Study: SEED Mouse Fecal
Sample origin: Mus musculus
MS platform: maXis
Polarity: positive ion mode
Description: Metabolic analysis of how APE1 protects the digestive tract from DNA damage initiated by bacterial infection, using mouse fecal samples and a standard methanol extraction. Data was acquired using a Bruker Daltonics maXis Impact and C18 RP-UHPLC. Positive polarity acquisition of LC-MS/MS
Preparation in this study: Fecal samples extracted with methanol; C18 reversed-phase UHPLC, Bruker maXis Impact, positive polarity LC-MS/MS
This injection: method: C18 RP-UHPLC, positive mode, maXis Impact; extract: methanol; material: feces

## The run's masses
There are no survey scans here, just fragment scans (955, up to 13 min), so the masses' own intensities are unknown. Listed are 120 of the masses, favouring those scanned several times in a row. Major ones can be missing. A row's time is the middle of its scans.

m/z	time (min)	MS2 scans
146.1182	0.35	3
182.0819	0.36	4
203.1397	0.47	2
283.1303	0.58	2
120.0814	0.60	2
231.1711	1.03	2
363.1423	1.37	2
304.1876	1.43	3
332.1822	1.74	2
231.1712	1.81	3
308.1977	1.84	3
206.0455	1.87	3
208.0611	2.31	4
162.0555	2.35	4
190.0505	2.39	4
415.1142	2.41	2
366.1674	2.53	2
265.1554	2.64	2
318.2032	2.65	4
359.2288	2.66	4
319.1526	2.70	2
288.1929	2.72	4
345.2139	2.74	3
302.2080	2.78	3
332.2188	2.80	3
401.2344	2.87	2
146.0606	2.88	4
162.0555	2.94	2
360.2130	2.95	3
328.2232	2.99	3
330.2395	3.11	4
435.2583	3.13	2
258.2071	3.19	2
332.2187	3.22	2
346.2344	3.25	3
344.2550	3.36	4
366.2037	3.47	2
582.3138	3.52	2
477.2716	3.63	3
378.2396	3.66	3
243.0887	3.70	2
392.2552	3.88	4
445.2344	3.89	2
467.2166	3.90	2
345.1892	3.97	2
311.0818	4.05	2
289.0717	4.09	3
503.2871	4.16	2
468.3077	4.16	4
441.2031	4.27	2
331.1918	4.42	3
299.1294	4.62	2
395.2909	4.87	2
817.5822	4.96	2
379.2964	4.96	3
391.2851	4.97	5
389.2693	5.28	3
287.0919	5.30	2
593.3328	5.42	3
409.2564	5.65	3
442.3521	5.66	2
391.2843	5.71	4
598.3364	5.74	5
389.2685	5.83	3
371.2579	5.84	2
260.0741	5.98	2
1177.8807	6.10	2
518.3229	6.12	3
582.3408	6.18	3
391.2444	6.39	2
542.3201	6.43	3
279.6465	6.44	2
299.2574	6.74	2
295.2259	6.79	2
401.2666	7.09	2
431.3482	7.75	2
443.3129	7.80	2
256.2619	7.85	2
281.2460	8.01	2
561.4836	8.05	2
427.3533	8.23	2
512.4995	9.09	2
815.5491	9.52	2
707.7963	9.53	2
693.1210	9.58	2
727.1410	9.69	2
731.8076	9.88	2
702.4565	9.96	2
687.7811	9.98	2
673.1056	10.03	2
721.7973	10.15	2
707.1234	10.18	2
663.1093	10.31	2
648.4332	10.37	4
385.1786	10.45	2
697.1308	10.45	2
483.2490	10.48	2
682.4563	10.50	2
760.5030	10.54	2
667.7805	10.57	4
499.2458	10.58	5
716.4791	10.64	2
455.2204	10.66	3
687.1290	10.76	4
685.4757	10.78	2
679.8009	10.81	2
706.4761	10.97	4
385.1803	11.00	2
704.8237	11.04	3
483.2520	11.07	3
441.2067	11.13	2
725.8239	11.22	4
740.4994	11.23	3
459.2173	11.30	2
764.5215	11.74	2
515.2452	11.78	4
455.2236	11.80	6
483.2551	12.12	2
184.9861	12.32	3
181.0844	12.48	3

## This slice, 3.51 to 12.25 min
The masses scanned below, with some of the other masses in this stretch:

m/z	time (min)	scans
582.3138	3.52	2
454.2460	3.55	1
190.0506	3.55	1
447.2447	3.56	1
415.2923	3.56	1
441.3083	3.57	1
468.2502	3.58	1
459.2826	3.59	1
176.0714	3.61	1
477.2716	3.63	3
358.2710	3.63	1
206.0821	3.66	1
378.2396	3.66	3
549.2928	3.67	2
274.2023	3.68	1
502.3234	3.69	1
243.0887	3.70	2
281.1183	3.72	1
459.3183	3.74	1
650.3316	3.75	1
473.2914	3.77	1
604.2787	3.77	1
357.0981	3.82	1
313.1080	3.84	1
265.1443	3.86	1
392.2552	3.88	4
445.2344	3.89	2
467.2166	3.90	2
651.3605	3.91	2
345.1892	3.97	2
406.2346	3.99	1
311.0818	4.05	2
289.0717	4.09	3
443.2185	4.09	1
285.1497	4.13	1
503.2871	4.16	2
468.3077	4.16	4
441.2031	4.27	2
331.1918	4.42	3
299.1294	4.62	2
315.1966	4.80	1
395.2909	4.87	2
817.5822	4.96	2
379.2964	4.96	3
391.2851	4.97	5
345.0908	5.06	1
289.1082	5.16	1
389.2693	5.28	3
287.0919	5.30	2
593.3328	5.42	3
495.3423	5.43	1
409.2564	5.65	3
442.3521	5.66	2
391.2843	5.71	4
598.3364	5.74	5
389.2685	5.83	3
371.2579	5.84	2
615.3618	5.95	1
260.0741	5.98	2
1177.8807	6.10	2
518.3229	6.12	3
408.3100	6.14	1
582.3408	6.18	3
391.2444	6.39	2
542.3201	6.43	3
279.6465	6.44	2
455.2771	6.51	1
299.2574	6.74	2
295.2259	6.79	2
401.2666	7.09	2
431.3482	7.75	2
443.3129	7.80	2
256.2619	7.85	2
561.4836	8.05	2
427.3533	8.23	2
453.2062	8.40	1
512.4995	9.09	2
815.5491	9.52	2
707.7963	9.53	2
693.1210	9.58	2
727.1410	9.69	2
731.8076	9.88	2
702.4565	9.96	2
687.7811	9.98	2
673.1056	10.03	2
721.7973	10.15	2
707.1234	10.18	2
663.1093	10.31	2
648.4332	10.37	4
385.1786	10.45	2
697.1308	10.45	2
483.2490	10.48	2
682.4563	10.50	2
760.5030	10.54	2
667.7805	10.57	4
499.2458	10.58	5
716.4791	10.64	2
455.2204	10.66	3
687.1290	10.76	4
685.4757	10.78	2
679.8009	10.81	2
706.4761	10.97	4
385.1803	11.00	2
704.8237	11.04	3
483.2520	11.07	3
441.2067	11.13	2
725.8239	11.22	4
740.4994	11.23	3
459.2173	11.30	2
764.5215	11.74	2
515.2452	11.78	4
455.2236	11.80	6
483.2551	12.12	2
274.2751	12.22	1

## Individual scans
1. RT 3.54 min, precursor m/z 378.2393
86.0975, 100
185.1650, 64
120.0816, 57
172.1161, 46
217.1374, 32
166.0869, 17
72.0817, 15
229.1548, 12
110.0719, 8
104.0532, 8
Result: Fragment formulas: 185.1650 C10H21N2O+, 120.0816 C8H10N+, 86.0975 C5H12N+. Tentatively Val-Leu-Phe, CC(C)CC(NC(=O)C(N)C(C)C)C(=O)NC(Cc1ccccc1)C(=O)O or a related isomer (C20H31N3O4, [M+H]+). (p = 0.51) Class: Polypeptides.

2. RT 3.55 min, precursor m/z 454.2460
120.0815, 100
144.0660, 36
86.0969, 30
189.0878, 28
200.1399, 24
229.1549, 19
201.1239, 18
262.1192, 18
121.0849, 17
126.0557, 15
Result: Low-mass fragments fit 86.0969 C5H12N+. Possible markers: 86.0969 (leucine or isoleucine immonium).

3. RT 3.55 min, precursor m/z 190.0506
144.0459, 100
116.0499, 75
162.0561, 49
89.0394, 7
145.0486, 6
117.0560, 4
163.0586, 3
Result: The precursor loses CO (carbon monoxide) to 162.0561, CH2O2 (formic acid (or H2O + CO)) to 144.0459. [M+H]+, C10H7NO3, O=C(O)c1cc(O)c2ccccc2n1, Kynurenic acid [level 2]

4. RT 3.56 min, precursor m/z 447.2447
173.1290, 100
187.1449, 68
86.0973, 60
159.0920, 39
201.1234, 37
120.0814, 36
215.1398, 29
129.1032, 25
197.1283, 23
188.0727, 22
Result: Low-mass fragments fit 86.0973 C5H12N+. Possible markers: 86.0973 (leucine or isoleucine immonium).

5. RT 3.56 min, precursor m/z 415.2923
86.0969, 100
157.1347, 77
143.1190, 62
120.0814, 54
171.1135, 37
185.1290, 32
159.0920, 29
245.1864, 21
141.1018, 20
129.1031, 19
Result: Assigned ions: 157.1347 C8H17N2O+, 86.0969 C5H12N+. Tentative composition C20H39N4O5+. (p = 0.66)

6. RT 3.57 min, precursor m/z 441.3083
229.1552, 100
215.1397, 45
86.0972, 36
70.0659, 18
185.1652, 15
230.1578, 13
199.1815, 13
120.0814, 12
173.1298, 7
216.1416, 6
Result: Assigned ions: 229.1552 C11H21N2O3+, 215.1397 C10H19N2O3+, 86.0972 C5H12N+, 70.0659 C4H8N+. C22H41N4O5+; most likely C22H40N4O5 as [M+H]+. No structure assigned. (p = 0.95)

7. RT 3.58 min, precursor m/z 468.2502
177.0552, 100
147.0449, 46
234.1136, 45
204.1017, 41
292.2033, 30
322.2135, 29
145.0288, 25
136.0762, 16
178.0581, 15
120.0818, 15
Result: Fragments: 322.2135 C17H28N3O3+, 292.2033 C16H26N3O2+, 234.1136 C13H16NO3+, 204.1017 C12H14NO2+, 177.0552 C10H9O3+, 147.0449 C9H7O2+. Tentatively COc1cc(C=CC(=O)NCCCCNCCCNC(=O)C=Cc2ccc(O)cc2)ccc1O or a related isomer (C26H33N3O5, [M+H]+). (p = 0.52).
Ranked candidates for C26H33N3O5 [M+H]+:
- COc1cc(C=CC(=O)NCCCCNCCCNC(=O)C=Cc2ccc(O)cc2)ccc1O: 6%
- COc1cc(C=CC(=O)NCCCNCCCCNC(=O)C=Cc2ccc(O)cc2)ccc1O: 5%
- COc1cc(C=CC(=O)N(CCCCN)CCCNC(=O)C=Cc2ccc(O)cc2)ccc1O: 4%
- COc1cc(C=CC(=O)N(CCCN)CCCCNC(=O)C=Cc2ccc(O)cc2)ccc1O: 4%
- COc1cc(C=CC(=O)NCCCN(CCCCN)C(=O)C=Cc2ccc(O)cc2)ccc1O: 3%
- something else: 78%

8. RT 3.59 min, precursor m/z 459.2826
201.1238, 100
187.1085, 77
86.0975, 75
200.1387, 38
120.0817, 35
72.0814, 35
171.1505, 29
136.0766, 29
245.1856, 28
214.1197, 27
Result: Tentative composition C21H39N4O7+. This scan alone may not settle the call. (p = 0.57)

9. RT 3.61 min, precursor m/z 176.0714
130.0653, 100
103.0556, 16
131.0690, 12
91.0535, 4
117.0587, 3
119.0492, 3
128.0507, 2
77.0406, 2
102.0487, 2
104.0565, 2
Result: Losses from the precursor: CH2O2 to 130.0653. Peaks explained: 130.0653 C9H8N+, 103.0556 C8H7+. Likely Indole-3-acetic acid, O=C(O)Cc1c[nH]c2ccccc12 (C10H9NO2, [M+H]+). (p = 0.71). Class: Indoles and derivatives.
Ranked candidates for C10H9NO2 [M+H]+:
- Indole-3-acetic acid, O=C(O)Cc1c[nH]c2ccccc12: 71%
- something else: 29%

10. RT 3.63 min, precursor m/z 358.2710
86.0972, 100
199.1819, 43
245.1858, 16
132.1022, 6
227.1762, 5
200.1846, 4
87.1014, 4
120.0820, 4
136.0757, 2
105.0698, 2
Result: Peaks explained: 199.1819 C11H23N2O+, 86.0972 C5H12N+. C18H36N3O4+; most likely C18H35N3O4 as [M+H]+. No structure assigned. (p = 0.96).
Ranked candidates for C18H35N3O4 [M+H]+:
- Leu-leu-leu, CC(C)CC(N)C(=O)NC(CC(C)C)C(=O)NC(CC(C)C)C(=O)O: 15%
- Ile-Ile-Ile, CCC(C)C(N)C(=O)NC(C(=O)NC(C(=O)O)C(C)CC)C(C)CC: 4%
- something else: 81%

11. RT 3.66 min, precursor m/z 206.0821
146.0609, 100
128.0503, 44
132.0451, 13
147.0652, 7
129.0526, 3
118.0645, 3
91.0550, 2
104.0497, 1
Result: Losses from the precursor: C2H4O2 to 146.0609. Assigned ions: 146.0609 C9H8NO+, 132.0451 C8H6NO+, 128.0503 C9H6N+. C11H12NO3+; most likely C11H11NO3 as [M+H]+. No structure assigned. (p = 0.75)

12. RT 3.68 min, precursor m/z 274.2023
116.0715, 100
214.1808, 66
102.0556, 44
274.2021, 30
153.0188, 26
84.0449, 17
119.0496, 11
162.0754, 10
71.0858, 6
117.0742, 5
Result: C14H28NO4+; most likely C14H27NO4 as [M+H]+. No structure assigned. (p = 0.94). Class: Carboxylic acids and derivatives.
Ranked candidates for C14H27NO4 [M+H]+:
- 3-[2-carboxyethyl(octyl)amino]propanoic acid, CCCCCCCCN(CCC(=O)O)CCC(=O)O: 36%
- 3-[2-carboxyethyl(2-ethylhexyl)amino]propanoic acid, CCCCC(CC)CN(CCC(=O)O)CCC(=O)O: 18%
- something else: 46%

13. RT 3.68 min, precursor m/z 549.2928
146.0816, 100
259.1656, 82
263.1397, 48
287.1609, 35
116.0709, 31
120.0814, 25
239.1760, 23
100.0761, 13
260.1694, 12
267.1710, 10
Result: Assigned product ions: 263.1397 C14H19N2O3+, 259.1656 C12H23N2O4+, 146.0816 C6H12NO3+. Tentative composition C27H41N4O8+. (p = 0.63)

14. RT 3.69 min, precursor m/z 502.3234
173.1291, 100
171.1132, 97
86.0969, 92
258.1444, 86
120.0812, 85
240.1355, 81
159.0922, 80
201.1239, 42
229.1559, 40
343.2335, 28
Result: Fragments: 240.1355 C11H18N3O3+, 173.1291 C8H17N2O2+, 171.1132 C8H15N2O2+, 159.0922 C10H11N2+, 120.0812 C8H10N+, 86.0969 C5H12N+. Tentative composition C23H44N5O7+. (p = 0.65)

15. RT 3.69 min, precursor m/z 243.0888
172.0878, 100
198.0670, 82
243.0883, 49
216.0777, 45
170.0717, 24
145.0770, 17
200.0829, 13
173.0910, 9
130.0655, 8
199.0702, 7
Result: Peaks explained: 198.0670 C11H8N3O+, 172.0878 C10H10N3+. Level 2: lumichrome | C12H10N4O2 | [M+H]+ | Cc1cc2nc3nc(O)nc(O)c3nc2cc1C

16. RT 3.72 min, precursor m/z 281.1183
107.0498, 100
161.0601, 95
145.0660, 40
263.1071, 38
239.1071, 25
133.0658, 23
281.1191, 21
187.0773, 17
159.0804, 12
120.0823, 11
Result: Losses from the precursor: H2O to 263.1071, C2H2O to 239.1071. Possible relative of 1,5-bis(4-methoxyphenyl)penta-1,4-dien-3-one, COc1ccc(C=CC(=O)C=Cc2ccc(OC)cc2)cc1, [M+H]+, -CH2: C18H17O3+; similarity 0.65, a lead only.

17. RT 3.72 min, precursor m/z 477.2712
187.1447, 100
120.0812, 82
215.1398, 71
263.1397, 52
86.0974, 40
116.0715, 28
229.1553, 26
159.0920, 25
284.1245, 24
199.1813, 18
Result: C24H37N4O6+; most likely C24H36N4O6 as [M+H]+. No structure assigned. (p = 0.92).
Ranked candidates for C24H36N4O6 [M+H]+:
- CC(C)CC(NC(=O)C(N)C(C)O)C(=O)NC(Cc1ccccc1)C(=O)N1CCCC1C(=O)O (in silico): 10%
- CCC(C)C(NC(=O)C(N)C(C)O)C(=O)NC(Cc1ccccc1)C(=O)N1CCCC1C(=O)O (in silico): 8%
- something else: 82%

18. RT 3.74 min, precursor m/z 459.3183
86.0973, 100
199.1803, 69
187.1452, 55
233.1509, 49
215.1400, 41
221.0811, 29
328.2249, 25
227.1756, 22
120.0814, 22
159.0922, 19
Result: Assigned product ions: 199.1803 C11H23N2O+, 86.0973 C5H12N+. C22H43N4O6+; most likely C22H42N4O6 as [M+H]+. No structure assigned. (p = 0.94)

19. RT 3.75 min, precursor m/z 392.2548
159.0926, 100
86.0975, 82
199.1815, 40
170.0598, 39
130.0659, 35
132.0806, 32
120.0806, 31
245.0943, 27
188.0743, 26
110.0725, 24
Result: Assigned product ions: 159.0926 C10H11N2+, 86.0975 C5H12N+. C21H34N3O4+; most likely C21H33N3O4 as [M+H]+. No structure assigned. (p = 0.87).
Ranked candidates for C21H33N3O4 [M+H]+:
- Leu-Leu-Phe, CC(C)CC(N)C(=O)NC(CC(C)C)C(=O)NC(Cc1ccccc1)C(=O)O: 8%
- Ile-Leu-Phe, CCC(C)C(N)C(=O)NC(CC(C)C)C(=O)NC(Cc1ccccc1)C(=O)O: 4%
- Leu-Ile-Phe, CCC(C)C(NC(=O)C(N)CC(C)C)C(=O)NC(Cc1ccccc1)C(=O)O: 3%
- something else: 85%

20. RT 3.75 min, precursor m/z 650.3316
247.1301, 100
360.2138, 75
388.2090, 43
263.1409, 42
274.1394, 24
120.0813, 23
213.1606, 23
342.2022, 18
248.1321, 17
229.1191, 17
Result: Not annotated.

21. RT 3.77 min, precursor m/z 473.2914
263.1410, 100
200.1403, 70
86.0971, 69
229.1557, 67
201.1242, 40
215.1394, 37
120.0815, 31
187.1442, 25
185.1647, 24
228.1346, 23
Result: Low-mass fragments fit 86.0971 C5H12N+. Possible markers: 86.0971 (leucine or isoleucine immonium).

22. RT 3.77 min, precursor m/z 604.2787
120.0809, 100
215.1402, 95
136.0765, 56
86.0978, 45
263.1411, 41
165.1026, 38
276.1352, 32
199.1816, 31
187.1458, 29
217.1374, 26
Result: C32H38N5O7+; most likely C32H37N5O7 as [M+H]+. No structure assigned. This scan alone may not settle the call. (p = 0.82).
Ranked candidates for C32H37N5O7 [M+H]+:
- NC(=O)CCC(NC(=O)C(N)Cc1ccccc1)C(=O)NC(Cc1ccc(O)cc1)C(=O)NC(Cc1ccccc1)C(=O)O (in silico): 18%
- something else: 82%

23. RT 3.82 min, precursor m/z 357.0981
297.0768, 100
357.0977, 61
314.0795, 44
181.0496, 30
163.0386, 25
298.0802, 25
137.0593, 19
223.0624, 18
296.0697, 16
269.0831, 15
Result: Assigned ions: 297.0768 C17H13O5+, 181.0496 C9H9O4+, 163.0386 C9H7O3+. The ion is C19H17O7+. (p = 0.99)

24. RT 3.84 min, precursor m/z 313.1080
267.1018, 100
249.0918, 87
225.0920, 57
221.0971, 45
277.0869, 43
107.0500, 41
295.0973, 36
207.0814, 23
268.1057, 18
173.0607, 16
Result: Assigned ions: 277.0869 C18H13O3+, 267.1018 C17H15O3+, 249.0918 C17H13O2+, 225.0920 C15H13O2+, 221.0971 C16H13O+, 107.0500 C7H7O+. C18H17O5+; most likely C18H16O5 as [M+H]+. No structure assigned. (p = 0.90)

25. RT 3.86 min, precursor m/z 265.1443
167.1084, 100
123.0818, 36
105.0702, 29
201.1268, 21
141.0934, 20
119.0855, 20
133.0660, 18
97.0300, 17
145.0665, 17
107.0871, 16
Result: Fragment formulas: 201.1268 C14H17O+, 167.1084 C10H15O2+, 133.0660 C9H9O+, 123.0818 C8H11O+, 119.0855 C9H11+, 105.0702 C8H9+. Formula only (level 4): ion C15H21O4+; adduct uncertain.

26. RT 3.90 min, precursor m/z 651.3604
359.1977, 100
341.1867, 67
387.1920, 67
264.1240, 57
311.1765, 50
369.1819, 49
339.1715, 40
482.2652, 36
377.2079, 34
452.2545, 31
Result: Peaks explained: 339.1715 C20H23N2O3+, 311.1765 C19H23N2O2+, 264.1240 C14H18NO4+. C32H51N4O10+; most likely C32H50N4O10 as [M+H]+. No structure assigned. (p = 0.94). Class: Carboxylic acids and derivatives.
Ranked candidates for C32H50N4O10 [M+H]+:
- CC(C)CC(NC(=O)C(Cc1ccccc1)NCC(=O)C(O)C(O)C(O)CO)C(=O)NC(CC(C)C)C(=O)N1CCCC1C(=O)O (in silico): 18%
- something else: 82%

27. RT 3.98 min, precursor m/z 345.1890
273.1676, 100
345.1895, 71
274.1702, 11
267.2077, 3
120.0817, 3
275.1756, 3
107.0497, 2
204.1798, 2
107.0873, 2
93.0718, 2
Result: C15H30NaO7+; most likely C15H30O7 as [M+Na]+. No structure assigned. (p = 0.95).
Ranked candidates for C15H30O7 [M+Na]+:
- CC(O)COC(C)COC(C)COC(C)COCCC(=O)O: 22%
- CC(O)COC(C)COC(C)COC(C)COC(C)C(=O)O (in silico): 12%
- CCCCOCCOCCOCCOCCOCCC(=O)O: 7%
- something else: 59%

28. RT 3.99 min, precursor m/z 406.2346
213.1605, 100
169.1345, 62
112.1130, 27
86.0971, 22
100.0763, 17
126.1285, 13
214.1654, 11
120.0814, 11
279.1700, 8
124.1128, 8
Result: Assigned ions: 213.1605 C11H21N2O2+, 169.1345 C9H17N2O+, 112.1130 C7H14N+. C21H32N3O5+; most likely C21H31N3O5 as [M+H]+. No structure assigned. (p = 0.93)

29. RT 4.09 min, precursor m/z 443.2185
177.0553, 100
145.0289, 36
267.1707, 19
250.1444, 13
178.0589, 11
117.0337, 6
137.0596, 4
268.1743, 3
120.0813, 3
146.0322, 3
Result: Assigned product ions: 267.1707 C14H23N2O3+, 250.1444 C14H20NO3+, 177.0553 C10H9O3+, 145.0289 C9H5O2+, 117.0337 C8H5O+. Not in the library, but it fragments like Diferuloyl putrescine (COc1cc(C=CC(=O)NCCCCNC(=O)C=Cc2ccc(O)c(OC)c2)ccc1O) offset by +2.0157 = +H2. (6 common, 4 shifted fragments) Ion C24H31N2O6+, neutral C24H30N2O6. Likely change: two more hydrogens (a reduced form). The link is tentative.

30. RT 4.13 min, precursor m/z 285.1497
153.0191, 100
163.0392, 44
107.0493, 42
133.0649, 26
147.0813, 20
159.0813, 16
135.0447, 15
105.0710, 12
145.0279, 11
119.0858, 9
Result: Assigned product ions: 163.0392 C9H7O3+, 159.0813 C11H11O+, 147.0813 C10H11O+, 135.0447 C8H7O2+, 133.0649 C9H9O+, 107.0493 C7H7O+. Tentative composition C18H21O3+. (p = 0.52)

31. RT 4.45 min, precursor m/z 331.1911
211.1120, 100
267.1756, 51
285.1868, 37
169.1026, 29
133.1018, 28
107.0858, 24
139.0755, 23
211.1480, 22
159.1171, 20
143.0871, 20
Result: Assigned product ions: 285.1868 C19H25O2+, 267.1756 C19H23O+, 211.1120 C15H15O+, 169.1026 C13H13+. The ion is C20H27O4+. (p = 0.98)

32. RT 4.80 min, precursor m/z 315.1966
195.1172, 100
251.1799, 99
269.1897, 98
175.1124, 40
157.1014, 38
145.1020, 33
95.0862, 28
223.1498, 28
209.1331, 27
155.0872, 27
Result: Fragments: 269.1897 C19H25O+, 251.1799 C19H23+, 195.1172 C15H15+. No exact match. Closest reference: 7-hydroxy-1,4a-dimethyl-9-oxo-7-propan-2-yl-2,3,4,4b,5,6,10,10a-octahydrophenanthrene-1-carboxylic acid, CC(C)C1(O)C=C2C(=O)CC3C(C)(C(=O)O)CCCC3(C)C2CC1 ([M+H-H2O]+ 317.2111), shifted by -2.0157 (-H2). (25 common, 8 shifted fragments) Ion formula C20H27O3+. The scaffold is a hypothesis.

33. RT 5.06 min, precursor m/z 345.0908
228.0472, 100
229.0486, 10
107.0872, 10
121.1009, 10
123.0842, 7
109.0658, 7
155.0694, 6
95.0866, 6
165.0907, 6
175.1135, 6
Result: Low-mass fragments fit 107.0872 C8H11+, 95.0866 C7H11+. Formula candidates: C17H17N2O4S+ 0.39.

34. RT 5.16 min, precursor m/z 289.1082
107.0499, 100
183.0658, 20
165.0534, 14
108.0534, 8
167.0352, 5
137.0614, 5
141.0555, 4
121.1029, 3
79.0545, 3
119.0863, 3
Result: Fragments: 183.0658 C9H11O4+, 107.0499 C7H7O+. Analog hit: 1-(2,6-dimethoxyphenyl)-3-(4-hydroxyphenyl)propan-1-one | COc1cccc(OC)c1C(=O)CCc1ccc(O)cc1 | [M+H]+ | delta +1.9793 | +O -CH2. 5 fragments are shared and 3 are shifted. Formula C16H16O5, [M+H]+. The formula is firmer than the structure.

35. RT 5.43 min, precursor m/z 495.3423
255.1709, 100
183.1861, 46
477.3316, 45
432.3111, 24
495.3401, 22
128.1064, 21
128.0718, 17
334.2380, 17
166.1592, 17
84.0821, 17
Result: Fragments: 477.3316 C27H45N2O5+, 255.1709 C13H23N2O3+, 183.1861 C11H23N2+. Tentative composition C27H47N2O6+. (p = 0.83)

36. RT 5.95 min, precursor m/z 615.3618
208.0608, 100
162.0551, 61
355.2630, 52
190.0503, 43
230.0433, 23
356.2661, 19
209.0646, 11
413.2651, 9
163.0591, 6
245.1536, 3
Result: Assigned product ions: 413.2651 C21H37N2O6+, 208.0608 C10H10NO4+, 190.0503 C10H8NO3+, 162.0551 C9H8NO2+. Tentative composition C34H51N2O8+. (p = 0.65) Class: Steroids and steroid derivatives.

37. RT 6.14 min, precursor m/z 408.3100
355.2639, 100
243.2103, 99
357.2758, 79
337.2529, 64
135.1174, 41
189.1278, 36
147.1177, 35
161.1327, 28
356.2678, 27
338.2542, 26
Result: Assigned ions: 355.2639 C24H35O2+, 243.2103 C18H27+. The ion is C24H42NO4+. (p = 1.00) Class: Steroids and steroid derivatives.

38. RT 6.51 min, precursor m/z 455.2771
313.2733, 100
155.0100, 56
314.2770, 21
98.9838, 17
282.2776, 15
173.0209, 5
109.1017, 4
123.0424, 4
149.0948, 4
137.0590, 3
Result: Fragment formulas: 313.2733 C19H37O3+, 155.0100 C3H8O5P+, 98.9838 H4O4P+. C21H44O8P+; most likely C21H43O8P as [M+H]+. No structure assigned. (p = 0.97).
Ranked candidates for C21H43O8P [M+H]+:
- CCCCCCCCCCCCCCCC(=O)OCC(O)COP(=O)(O)OCCO (in silico): 18%
- CCCCCCCCCCCCCC(=O)OCC(O)COP(=O)(O)OCC(O)CC: 7%
- CCCCCCCCCCCCCCCC(=O)OCC(COP(=O)(O)O)OCCO: 5%
- something else: 70%

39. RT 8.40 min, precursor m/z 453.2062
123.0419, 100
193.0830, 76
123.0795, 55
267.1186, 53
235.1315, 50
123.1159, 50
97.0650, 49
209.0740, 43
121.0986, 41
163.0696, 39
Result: Unassigned.

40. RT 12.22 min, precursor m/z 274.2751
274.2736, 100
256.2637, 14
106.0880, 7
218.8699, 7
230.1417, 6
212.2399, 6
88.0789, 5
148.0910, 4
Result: Peaks explained: 256.2637 C16H34NO+, 212.2399 C14H30N+, 106.0880 C4H12NO2+. The ion is C16H36NO2+. (p = 1.00)

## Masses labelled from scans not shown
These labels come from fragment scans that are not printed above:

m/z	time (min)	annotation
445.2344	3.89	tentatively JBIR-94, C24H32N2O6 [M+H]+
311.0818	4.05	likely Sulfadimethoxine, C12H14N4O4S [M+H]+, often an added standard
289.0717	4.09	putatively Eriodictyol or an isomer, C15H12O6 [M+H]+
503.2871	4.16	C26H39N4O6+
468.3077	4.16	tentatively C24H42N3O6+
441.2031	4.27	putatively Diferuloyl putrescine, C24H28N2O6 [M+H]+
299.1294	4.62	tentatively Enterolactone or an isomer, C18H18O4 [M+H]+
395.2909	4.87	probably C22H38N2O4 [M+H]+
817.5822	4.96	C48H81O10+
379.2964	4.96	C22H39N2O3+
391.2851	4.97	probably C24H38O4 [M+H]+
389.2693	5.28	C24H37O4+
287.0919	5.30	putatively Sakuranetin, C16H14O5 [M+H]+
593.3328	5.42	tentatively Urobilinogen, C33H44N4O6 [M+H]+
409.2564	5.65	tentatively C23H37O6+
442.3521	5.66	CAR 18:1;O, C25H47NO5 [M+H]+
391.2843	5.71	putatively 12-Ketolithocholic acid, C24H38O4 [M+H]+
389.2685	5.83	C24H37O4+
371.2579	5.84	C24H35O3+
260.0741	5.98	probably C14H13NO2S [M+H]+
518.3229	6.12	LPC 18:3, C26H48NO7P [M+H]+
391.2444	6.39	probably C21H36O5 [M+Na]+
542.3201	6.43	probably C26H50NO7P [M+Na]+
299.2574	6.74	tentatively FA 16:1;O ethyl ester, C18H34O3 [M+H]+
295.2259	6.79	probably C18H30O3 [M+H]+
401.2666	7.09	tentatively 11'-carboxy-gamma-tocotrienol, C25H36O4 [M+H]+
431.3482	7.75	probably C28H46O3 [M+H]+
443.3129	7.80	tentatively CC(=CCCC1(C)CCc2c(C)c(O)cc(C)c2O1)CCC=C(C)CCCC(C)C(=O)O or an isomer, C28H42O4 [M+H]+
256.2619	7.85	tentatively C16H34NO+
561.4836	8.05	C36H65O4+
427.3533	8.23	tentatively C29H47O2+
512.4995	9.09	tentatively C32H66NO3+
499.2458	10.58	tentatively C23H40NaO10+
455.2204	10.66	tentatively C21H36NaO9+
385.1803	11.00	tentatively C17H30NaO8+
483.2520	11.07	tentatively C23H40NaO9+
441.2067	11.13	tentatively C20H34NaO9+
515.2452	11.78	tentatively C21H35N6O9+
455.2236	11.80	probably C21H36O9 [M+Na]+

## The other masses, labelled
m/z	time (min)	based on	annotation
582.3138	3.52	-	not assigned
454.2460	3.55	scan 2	not assigned
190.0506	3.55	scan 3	putatively Kynurenic acid, C10H7NO3 [M+H]+
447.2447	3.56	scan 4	not assigned
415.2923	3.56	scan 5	tentatively C20H39N4O5+
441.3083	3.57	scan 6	probably C22H40N4O5 [M+H]+
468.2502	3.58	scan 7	tentatively COc1cc(C=CC(=O)NCCCCNCCCNC(=O)C=Cc2ccc(O)cc2)ccc1O or an isomer, C26H33N3O5 [M+H]+
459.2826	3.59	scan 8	tentatively C21H39N4O7+
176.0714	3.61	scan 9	likely Indole-3-acetic acid, C10H9NO2 [M+H]+
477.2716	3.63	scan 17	probably C24H36N4O6 [M+H]+
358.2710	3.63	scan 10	probably C18H35N3O4 [M+H]+
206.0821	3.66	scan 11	probably C11H11NO3 [M+H]+
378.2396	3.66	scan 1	tentatively Val-Leu-Phe or an isomer, C20H31N3O4 [M+H]+
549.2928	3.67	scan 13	tentatively C27H41N4O8+
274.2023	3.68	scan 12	probably C14H27NO4 [M+H]+
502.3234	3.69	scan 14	tentatively C23H44N5O7+
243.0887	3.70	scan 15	putatively lumichrome, C12H10N4O2 [M+H]+
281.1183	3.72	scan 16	not assigned
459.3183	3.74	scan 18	probably C22H42N4O6 [M+H]+
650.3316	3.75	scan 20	not assigned
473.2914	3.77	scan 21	not assigned
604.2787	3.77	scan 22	probably C32H37N5O7 [M+H]+
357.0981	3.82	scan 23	C19H17O7+
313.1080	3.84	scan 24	probably C18H16O5 [M+H]+
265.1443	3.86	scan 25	C15H21O4+
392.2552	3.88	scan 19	probably C21H33N3O4 [M+H]+
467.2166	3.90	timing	probably [M+Na]+ of the molecule that gives 445.2344 (tentatively JBIR-94)
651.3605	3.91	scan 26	probably C32H50N4O10 [M+H]+
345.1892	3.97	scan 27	probably C15H30O7 [M+Na]+
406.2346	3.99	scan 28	probably C21H31N3O5 [M+H]+
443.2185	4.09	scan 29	C24H31N2O6+
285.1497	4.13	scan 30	tentatively C18H21O3+
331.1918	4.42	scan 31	C20H27O4+
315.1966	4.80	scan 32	C20H27O3+
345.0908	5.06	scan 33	not assigned
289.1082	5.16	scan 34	probably C16H16O5 [M+H]+
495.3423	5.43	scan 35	tentatively C27H47N2O6+
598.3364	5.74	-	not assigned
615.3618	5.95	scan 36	tentatively C34H51N2O8+
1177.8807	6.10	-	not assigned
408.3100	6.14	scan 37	C24H42NO4+
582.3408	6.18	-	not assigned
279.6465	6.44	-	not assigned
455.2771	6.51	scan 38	probably C21H43O8P [M+H]+
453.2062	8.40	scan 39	not assigned
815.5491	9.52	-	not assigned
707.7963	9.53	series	probably a PEG-type polymer or detergent, one of a series 44.026 Da apart in neutral mass
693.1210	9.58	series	probably a PEG-type polymer or detergent, one of a series 44.026 Da apart in neutral mass
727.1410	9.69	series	probably a PEG-type polymer or detergent, one of a series 44.026 Da apart in neutral mass
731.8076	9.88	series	probably a PEG-type polymer or detergent, one of a series 44.026 Da apart in neutral mass
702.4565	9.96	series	probably a PEG-type polymer or detergent, one of a series 44.026 Da apart in neutral mass
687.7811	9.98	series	probably a PEG-type polymer or detergent, one of a series 44.026 Da apart in neutral mass
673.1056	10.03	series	probably a PEG-type polymer or detergent, one of a series 44.026 Da apart in neutral mass
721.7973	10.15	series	probably a PEG-type polymer or detergent, one of a series 44.026 Da apart in neutral mass
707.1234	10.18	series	probably a PEG-type polymer or detergent, one of a series 44.026 Da apart in neutral mass
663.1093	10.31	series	probably a PEG-type polymer or detergent, one of a series 44.026 Da apart in neutral mass
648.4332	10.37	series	probably a PEG-type polymer or detergent, one of a series 44.026 Da apart in neutral mass
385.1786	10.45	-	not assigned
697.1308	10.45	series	probably a PEG-type polymer or detergent, one of a series 44.026 Da apart in neutral mass
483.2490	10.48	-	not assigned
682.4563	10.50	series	probably a PEG-type polymer or detergent, one of a series 44.026 Da apart in neutral mass
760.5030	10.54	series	probably a PEG-type polymer or detergent, one of a series 44.026 Da apart in neutral mass
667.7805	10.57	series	probably a PEG-type polymer or detergent, one of a series 44.026 Da apart in neutral mass
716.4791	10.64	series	probably a PEG-type polymer or detergent, one of a series 44.026 Da apart in neutral mass
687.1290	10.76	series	probably a PEG-type polymer or detergent, one of a series 44.026 Da apart in neutral mass
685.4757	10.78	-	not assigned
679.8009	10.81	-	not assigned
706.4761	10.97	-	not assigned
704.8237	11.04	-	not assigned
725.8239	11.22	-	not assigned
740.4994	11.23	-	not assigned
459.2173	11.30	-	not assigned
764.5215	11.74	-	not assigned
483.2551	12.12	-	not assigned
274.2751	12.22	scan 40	C16H36NO2+

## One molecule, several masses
- At 3.89 min, 2 masses probably come from one molecule, tentatively JBIR-94 (C24H32N2O6): 445.2344 [M+H]+ and 467.2166 [M+Na]+.